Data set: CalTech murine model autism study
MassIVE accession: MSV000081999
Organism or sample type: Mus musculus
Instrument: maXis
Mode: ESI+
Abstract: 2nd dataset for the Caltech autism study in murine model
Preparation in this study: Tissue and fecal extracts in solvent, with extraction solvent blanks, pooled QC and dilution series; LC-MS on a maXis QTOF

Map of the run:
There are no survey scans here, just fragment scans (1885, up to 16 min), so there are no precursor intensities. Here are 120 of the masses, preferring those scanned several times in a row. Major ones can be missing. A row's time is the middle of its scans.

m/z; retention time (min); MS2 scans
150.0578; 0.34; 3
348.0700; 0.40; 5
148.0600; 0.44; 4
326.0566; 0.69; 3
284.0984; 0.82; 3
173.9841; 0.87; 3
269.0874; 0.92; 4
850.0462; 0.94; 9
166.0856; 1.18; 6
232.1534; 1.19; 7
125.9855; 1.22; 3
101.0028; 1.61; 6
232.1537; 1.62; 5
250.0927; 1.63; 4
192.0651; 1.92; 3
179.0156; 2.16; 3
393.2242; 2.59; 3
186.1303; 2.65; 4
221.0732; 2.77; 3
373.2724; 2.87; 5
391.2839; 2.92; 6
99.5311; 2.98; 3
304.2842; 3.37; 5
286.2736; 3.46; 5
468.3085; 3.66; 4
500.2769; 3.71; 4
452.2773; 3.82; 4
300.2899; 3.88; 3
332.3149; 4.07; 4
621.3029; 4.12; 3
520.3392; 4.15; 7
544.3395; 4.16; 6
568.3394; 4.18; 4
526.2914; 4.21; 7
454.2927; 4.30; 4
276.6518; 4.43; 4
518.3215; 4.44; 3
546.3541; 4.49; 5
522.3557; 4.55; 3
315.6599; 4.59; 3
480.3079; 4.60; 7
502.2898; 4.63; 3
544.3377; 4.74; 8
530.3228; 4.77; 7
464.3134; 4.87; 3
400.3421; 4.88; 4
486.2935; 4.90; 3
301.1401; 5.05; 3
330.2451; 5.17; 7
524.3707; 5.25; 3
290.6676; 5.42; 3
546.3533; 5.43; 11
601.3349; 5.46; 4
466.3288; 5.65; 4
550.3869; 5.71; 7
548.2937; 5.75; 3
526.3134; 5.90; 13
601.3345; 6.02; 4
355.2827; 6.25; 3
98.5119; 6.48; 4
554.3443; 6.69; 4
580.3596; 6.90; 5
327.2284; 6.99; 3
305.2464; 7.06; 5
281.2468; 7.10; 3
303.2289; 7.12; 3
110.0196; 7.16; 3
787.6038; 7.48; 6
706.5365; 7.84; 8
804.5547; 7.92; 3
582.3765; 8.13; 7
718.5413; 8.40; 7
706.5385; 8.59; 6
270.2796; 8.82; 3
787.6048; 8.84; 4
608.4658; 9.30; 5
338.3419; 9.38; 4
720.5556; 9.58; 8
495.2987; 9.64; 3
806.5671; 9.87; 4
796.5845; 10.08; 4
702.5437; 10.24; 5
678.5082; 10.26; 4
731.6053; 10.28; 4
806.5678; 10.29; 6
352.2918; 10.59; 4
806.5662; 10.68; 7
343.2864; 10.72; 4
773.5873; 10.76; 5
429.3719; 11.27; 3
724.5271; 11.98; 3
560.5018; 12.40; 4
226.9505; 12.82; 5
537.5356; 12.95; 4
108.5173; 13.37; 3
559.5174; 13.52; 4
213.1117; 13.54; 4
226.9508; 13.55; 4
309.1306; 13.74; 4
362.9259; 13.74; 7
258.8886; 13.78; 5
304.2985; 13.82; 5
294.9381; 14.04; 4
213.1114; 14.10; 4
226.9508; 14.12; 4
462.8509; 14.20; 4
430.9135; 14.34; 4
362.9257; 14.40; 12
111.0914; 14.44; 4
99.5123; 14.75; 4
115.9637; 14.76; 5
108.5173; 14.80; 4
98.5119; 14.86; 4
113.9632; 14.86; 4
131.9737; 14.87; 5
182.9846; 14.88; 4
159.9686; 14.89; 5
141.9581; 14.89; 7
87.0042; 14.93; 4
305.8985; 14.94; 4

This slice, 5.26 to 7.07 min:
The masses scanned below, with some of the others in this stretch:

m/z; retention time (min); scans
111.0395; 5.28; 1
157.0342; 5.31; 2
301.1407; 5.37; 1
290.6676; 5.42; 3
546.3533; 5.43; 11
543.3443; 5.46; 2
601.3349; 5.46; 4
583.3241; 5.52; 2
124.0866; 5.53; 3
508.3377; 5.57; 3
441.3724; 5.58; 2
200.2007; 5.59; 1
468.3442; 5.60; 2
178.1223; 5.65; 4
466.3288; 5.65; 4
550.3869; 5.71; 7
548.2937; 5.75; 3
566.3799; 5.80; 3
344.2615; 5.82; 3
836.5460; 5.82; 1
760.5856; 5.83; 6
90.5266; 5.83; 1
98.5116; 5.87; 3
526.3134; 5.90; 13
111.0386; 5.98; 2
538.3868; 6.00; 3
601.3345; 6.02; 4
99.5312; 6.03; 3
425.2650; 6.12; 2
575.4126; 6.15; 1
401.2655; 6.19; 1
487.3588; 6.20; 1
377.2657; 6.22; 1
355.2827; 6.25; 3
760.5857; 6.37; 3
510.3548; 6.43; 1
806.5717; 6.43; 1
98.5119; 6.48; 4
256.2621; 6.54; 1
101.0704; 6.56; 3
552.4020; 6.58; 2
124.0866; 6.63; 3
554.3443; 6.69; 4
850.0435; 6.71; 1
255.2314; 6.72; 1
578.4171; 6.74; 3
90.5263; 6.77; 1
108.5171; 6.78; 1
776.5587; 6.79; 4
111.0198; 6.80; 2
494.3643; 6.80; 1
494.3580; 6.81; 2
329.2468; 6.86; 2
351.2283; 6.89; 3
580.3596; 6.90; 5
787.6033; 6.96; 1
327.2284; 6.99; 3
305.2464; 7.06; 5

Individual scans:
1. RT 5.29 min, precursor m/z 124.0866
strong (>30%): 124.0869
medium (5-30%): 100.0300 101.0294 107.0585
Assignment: Likely formula C6H9N3 ([M+H]+, ion C6H10N3+).

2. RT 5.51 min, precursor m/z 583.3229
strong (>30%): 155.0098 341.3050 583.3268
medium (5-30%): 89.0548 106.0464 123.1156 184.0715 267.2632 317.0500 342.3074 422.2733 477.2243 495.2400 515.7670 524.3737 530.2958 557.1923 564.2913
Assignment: Small ions: 123.1156 C9H15+.

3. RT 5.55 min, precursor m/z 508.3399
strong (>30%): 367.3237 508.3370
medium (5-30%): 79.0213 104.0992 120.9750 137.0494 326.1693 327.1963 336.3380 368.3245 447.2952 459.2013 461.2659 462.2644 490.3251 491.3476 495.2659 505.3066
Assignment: Ion formula probably C25H51NO7P+.

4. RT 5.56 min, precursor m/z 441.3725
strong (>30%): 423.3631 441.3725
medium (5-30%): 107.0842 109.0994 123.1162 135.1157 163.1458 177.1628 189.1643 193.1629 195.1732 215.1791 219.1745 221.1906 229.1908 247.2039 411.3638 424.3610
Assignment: The ion is C30H49O2+.

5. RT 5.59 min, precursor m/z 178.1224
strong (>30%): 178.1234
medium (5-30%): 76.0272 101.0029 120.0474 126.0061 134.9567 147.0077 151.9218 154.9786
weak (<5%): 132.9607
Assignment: Ion formula probably C11H16NO+.

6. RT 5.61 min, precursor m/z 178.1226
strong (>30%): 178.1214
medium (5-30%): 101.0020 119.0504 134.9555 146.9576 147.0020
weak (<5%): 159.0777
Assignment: Ion formula probably C11H16NO+.

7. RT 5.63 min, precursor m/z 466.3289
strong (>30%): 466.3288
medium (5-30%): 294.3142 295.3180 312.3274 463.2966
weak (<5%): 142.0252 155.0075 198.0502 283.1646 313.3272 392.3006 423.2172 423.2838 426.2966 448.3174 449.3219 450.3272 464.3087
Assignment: Probably LPE O-18:1, C23H48NO6P, as [M+H]+. A better scan would help confirm this. Estimated probability 0.74.
Peak formulas, by exact mass: 466.3288 C23H49NO6P+ (precursor); 448.3174 C23H47NO5P+; 423.2838 C21H44O6P+; 294.3142 C20H40N+; 283.1646 C12H28O5P+

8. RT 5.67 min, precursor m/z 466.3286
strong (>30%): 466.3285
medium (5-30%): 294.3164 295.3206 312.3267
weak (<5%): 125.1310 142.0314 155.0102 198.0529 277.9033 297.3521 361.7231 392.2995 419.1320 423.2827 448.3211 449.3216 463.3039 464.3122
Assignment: The ion is C23H49NO6P+. A better scan would help confirm this.

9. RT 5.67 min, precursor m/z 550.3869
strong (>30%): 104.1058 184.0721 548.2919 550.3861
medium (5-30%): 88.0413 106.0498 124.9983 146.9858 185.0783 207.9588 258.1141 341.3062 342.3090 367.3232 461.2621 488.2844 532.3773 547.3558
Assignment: Probably LPC 20:1, C28H56NO7P, as [M+H]+.

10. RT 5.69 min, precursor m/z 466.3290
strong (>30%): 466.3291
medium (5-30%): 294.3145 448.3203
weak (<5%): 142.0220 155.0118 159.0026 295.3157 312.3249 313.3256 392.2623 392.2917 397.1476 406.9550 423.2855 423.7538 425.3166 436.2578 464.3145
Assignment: Tentatively the lipid LPE O-18:1 (C23H48NO6P, [M+H]+). Estimated probability 0.65.
Peak formulas, by exact mass: 466.3291 C23H49NO6P+ (precursor); 423.2855 C21H44O6P+; 392.2917 C20H43NO4P+; 312.3249 C20H42NO+; 294.3145 C20H40N+

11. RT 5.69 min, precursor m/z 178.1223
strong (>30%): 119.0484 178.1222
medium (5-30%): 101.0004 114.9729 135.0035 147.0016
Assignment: The ion is C11H16NO+.

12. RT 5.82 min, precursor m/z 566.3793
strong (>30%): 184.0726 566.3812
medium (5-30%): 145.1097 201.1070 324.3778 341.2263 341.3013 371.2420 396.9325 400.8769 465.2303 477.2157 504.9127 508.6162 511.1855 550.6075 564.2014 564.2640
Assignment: Ion formula probably C28H57NO8P+. Estimated probability 0.86. Class: Glycerophospholipids.
Peak formulas, by exact mass: 566.3812 C28H57NO8P+ (precursor); 184.0726 C5H15NO4P+

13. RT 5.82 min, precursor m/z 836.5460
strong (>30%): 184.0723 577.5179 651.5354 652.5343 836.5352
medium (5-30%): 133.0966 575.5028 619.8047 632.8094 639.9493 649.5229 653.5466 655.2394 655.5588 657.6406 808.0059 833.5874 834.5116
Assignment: Lipid: PS 40:6 (C46H78NO10P, [M+H]+).
Peak formulas, by exact mass: 836.5352 C46H79NO10P+ (precursor); 653.5466 C43H73O4+; 577.5179 C37H69O4+; 575.5028 C37H67O4+

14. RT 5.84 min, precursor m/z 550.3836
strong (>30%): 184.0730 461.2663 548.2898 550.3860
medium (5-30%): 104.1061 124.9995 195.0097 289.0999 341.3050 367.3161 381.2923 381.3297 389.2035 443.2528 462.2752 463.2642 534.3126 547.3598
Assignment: Fragments are those of a lysophosphatidylcholine. Mass fits LPC 20:1, C28H56NO7P, as [M+H]+.
Peak formulas, by exact mass: 550.3860 C28H57NO7P+ (precursor); 341.3050 C21H41O3+; 184.0730 C5H15NO4P+; 124.9995 C2H6O4P+; 104.1061 C5H14NO+

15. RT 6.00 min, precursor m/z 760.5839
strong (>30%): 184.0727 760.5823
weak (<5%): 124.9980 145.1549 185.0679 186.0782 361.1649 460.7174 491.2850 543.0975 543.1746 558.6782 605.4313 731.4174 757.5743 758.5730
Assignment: [M+H]+ of PC 34:1, C42H82NO8P (rule-based lipid annotation).
Peak formulas, by exact mass: 760.5823 C42H83NO8P+ (precursor); 184.0727 C5H15NO4P+

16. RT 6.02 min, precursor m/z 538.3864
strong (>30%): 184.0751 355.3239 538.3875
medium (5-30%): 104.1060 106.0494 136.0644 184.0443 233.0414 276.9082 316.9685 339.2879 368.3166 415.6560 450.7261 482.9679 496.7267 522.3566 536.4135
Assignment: Likely formula C27H56NO7P ([M+H]+, ion C27H57NO7P+).

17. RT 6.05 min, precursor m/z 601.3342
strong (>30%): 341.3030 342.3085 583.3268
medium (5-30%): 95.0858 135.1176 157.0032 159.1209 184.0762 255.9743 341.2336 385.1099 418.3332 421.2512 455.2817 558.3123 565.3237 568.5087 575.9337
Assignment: Tentatively the lipid LPI 18:0 (C27H53O12P, [M+H]+). A better scan would help confirm this. Estimated probability 0.69.
Peak formulas, by exact mass: 341.3030 C21H41O3+; 95.0858 C7H11+

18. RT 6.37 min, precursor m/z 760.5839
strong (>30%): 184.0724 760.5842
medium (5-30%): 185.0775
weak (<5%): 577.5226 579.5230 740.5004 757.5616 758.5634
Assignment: [M+H]+ of PC 34:1, C42H82NO8P (rule-based lipid annotation). Sum composition; the individual chains are not resolved.
Peak formulas, by exact mass: 760.5842 C42H83NO8P+ (precursor); 184.0724 C5H15NO4P+

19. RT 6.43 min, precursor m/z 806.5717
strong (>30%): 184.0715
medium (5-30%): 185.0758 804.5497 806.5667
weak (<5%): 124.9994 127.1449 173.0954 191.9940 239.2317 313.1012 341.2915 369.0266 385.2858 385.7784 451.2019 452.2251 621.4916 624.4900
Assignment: [M+H]+ of PC 38:6, C46H80NO8P (rule-based lipid annotation). Sum composition; the individual chains are not resolved.
Peak formulas, by exact mass: 806.5667 C46H81NO8P+ (precursor)

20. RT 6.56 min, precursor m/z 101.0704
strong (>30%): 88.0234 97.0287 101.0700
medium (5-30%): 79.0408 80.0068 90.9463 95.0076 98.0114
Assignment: Likely formula C4H8N2O ([M+H]+, ion C4H9N2O+). Much of the strong signal is not assigned to this ion.

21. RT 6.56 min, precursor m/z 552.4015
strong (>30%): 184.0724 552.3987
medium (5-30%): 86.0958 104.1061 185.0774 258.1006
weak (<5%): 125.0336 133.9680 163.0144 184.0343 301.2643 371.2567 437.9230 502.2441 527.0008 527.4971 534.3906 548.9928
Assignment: Fragments are those of a lysophosphatidylcholine. Mass fits LPC 20:0, C28H58NO7P, as [M+H]+. Branching and the place of the chain on the backbone are not determined.
Peak formulas, by exact mass: 552.3987 C28H59NO7P+ (precursor); 534.3906 C28H57NO6P+; 184.0724 C5H15NO4P+; 163.0144 C5H8O4P+; 104.1061 C5H14NO+; 86.0958 C5H12N+

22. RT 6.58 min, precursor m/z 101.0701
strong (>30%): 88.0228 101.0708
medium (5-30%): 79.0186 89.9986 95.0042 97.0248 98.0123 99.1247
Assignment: Likely formula C4H8N2O ([M+H]+, ion C4H9N2O+). Much of the strong signal is not assigned to this ion.

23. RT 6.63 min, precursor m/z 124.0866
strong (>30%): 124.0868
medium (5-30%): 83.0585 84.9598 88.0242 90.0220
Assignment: Ion formula probably C6H10N3+.

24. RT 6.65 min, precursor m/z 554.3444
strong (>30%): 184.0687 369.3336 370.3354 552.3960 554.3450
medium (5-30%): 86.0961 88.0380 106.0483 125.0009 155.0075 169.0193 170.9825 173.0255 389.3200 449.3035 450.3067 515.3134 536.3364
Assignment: The ion is C26H53NO9P+. A better scan would help confirm this.

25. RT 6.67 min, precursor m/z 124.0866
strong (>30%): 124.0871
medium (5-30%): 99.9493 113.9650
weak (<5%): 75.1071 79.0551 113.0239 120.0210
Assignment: The ion is C6H10N3+. A better scan would help confirm this.

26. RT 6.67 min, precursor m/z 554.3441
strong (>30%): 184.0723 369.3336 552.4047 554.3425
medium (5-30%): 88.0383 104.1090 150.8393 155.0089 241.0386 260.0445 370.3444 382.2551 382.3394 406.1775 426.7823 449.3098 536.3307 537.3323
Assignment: Probably LPS 20:0, C26H52NO9P, as [M+H]+. Estimated probability 0.86.
Peak formulas, by exact mass: 554.3425 C26H53NO9P+ (precursor); 536.3307 C26H51NO8P+; 369.3336 C23H45O3+; 184.0723 C5H15NO4P+; 155.0089 C3H8O5P+; 88.0383 C3H6NO2+

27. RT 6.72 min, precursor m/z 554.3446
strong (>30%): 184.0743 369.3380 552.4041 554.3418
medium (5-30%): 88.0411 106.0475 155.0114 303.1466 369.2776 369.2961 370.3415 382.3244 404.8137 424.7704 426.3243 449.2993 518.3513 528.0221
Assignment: Ion formula probably C26H53NO9P+.

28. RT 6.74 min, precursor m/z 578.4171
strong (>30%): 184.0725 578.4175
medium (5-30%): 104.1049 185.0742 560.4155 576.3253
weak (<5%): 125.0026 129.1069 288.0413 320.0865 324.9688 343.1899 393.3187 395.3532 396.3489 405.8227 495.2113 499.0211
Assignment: Probably LPC 22:1 or its isomer PC O-22:1, C30H60NO7P, as [M+H]+. Estimated probability 0.75.
Peak formulas, by exact mass: 578.4175 C30H61NO7P+ (precursor); 184.0725 C5H15NO4P+

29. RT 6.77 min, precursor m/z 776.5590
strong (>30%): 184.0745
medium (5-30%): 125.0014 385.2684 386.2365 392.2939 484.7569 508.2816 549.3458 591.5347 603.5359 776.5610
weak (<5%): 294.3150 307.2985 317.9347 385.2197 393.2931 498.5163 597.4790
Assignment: Ion formula probably C45H79NO7P+. Estimated probability 0.83. Class: Glycerophospholipids.
Peak formulas, by exact mass: 776.5610 C45H79NO7P+ (precursor); 508.2816 C27H43NO6P+; 392.2939 C27H38NO+; 385.2684 C18H42O6P+; 307.2985 C21H39O+; 294.3150 C20H40N+

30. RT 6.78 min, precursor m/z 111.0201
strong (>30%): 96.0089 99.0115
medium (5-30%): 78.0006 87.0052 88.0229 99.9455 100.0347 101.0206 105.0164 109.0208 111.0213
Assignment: Ion formula probably C2H8O3P+. A better scan would help confirm this. Much of the strong signal is not assigned to this ion.

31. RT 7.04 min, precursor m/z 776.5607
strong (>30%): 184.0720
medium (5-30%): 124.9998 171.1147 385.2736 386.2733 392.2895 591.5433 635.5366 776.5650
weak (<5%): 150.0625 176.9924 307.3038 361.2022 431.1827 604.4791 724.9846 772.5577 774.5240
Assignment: Ion formula probably C45H79NO7P+. A better scan would help confirm this. Estimated probability 0.73.
Peak formulas, by exact mass: 776.5650 C45H79NO7P+ (precursor); 635.5366 C43H71O3+; 392.2895 C20H43NO4P+; 385.2736 C25H37O3+; 184.0720 C5H15NO4P+; 124.9998 C2H6O4P+

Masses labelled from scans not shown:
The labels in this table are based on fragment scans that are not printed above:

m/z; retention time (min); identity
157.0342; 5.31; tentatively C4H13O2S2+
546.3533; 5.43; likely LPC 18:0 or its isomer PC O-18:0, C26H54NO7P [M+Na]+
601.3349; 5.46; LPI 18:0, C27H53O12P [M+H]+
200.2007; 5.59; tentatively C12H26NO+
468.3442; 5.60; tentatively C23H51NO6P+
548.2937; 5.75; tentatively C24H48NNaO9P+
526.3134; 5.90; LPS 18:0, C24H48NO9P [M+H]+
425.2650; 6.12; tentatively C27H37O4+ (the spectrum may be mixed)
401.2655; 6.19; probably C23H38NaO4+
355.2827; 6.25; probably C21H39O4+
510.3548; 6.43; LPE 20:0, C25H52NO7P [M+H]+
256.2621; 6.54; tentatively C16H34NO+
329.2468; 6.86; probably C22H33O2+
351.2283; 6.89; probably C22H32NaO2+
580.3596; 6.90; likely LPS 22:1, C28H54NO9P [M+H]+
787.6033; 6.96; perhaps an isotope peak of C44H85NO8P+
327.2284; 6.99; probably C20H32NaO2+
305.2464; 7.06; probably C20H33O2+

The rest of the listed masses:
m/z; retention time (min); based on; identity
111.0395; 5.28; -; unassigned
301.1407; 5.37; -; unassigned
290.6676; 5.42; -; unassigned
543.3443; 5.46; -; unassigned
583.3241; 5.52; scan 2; unassigned
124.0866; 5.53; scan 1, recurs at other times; probably C6H9N3 [M+H]+ (perhaps background, or a peak's tail)
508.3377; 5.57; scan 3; tentatively C25H51NO7P+
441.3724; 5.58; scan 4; probably C30H49O2+
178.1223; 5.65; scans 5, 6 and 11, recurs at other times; tentatively C11H16NO+ (perhaps background, or a peak's tail)
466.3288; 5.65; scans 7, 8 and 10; likely LPE O-18:1, C23H48NO6P [M+H]+
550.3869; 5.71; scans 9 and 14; likely LPC 20:1, C28H56NO7P [M+H]+
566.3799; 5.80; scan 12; tentatively C28H57NO8P+
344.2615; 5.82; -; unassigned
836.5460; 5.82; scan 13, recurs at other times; PS 40:6, C46H78NO10P [M+H]+ (perhaps background, or a peak's tail)
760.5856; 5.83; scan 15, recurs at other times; PC 34:1, C42H82NO8P [M+H]+ (perhaps background, or a peak's tail)
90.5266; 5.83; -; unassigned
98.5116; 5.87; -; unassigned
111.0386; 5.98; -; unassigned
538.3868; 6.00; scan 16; probably C27H56NO7P [M+H]+
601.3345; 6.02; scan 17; tentatively LPI 18:0, C27H53O12P [M+H]+
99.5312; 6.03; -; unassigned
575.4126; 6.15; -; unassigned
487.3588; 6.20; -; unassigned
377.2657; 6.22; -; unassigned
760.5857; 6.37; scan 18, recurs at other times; PC 34:1, C42H82NO8P [M+H]+ (perhaps background, or a peak's tail)
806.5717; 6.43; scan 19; PC 38:6, C46H80NO8P [M+H]+
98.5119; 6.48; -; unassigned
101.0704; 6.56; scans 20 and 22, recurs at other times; probably C4H8N2O [M+H]+ (the spectrum may be mixed) (perhaps background, or a peak's tail)
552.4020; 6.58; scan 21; LPC 20:0, C28H58NO7P [M+H]+
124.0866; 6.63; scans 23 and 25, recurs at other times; tentatively C6H10N3+ (perhaps background, or a peak's tail)
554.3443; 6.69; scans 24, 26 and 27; likely LPS 20:0, C26H52NO9P [M+H]+
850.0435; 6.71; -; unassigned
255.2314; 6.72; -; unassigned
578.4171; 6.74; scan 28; likely LPC 22:1 or its isomer PC O-22:1, C30H60NO7P [M+H]+
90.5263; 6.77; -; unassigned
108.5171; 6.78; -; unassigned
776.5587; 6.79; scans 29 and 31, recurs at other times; tentatively C45H79NO7P+ (perhaps background, or a peak's tail)
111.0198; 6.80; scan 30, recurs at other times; tentatively C2H8O3P+ (the spectrum may be mixed) (perhaps background, or a peak's tail)
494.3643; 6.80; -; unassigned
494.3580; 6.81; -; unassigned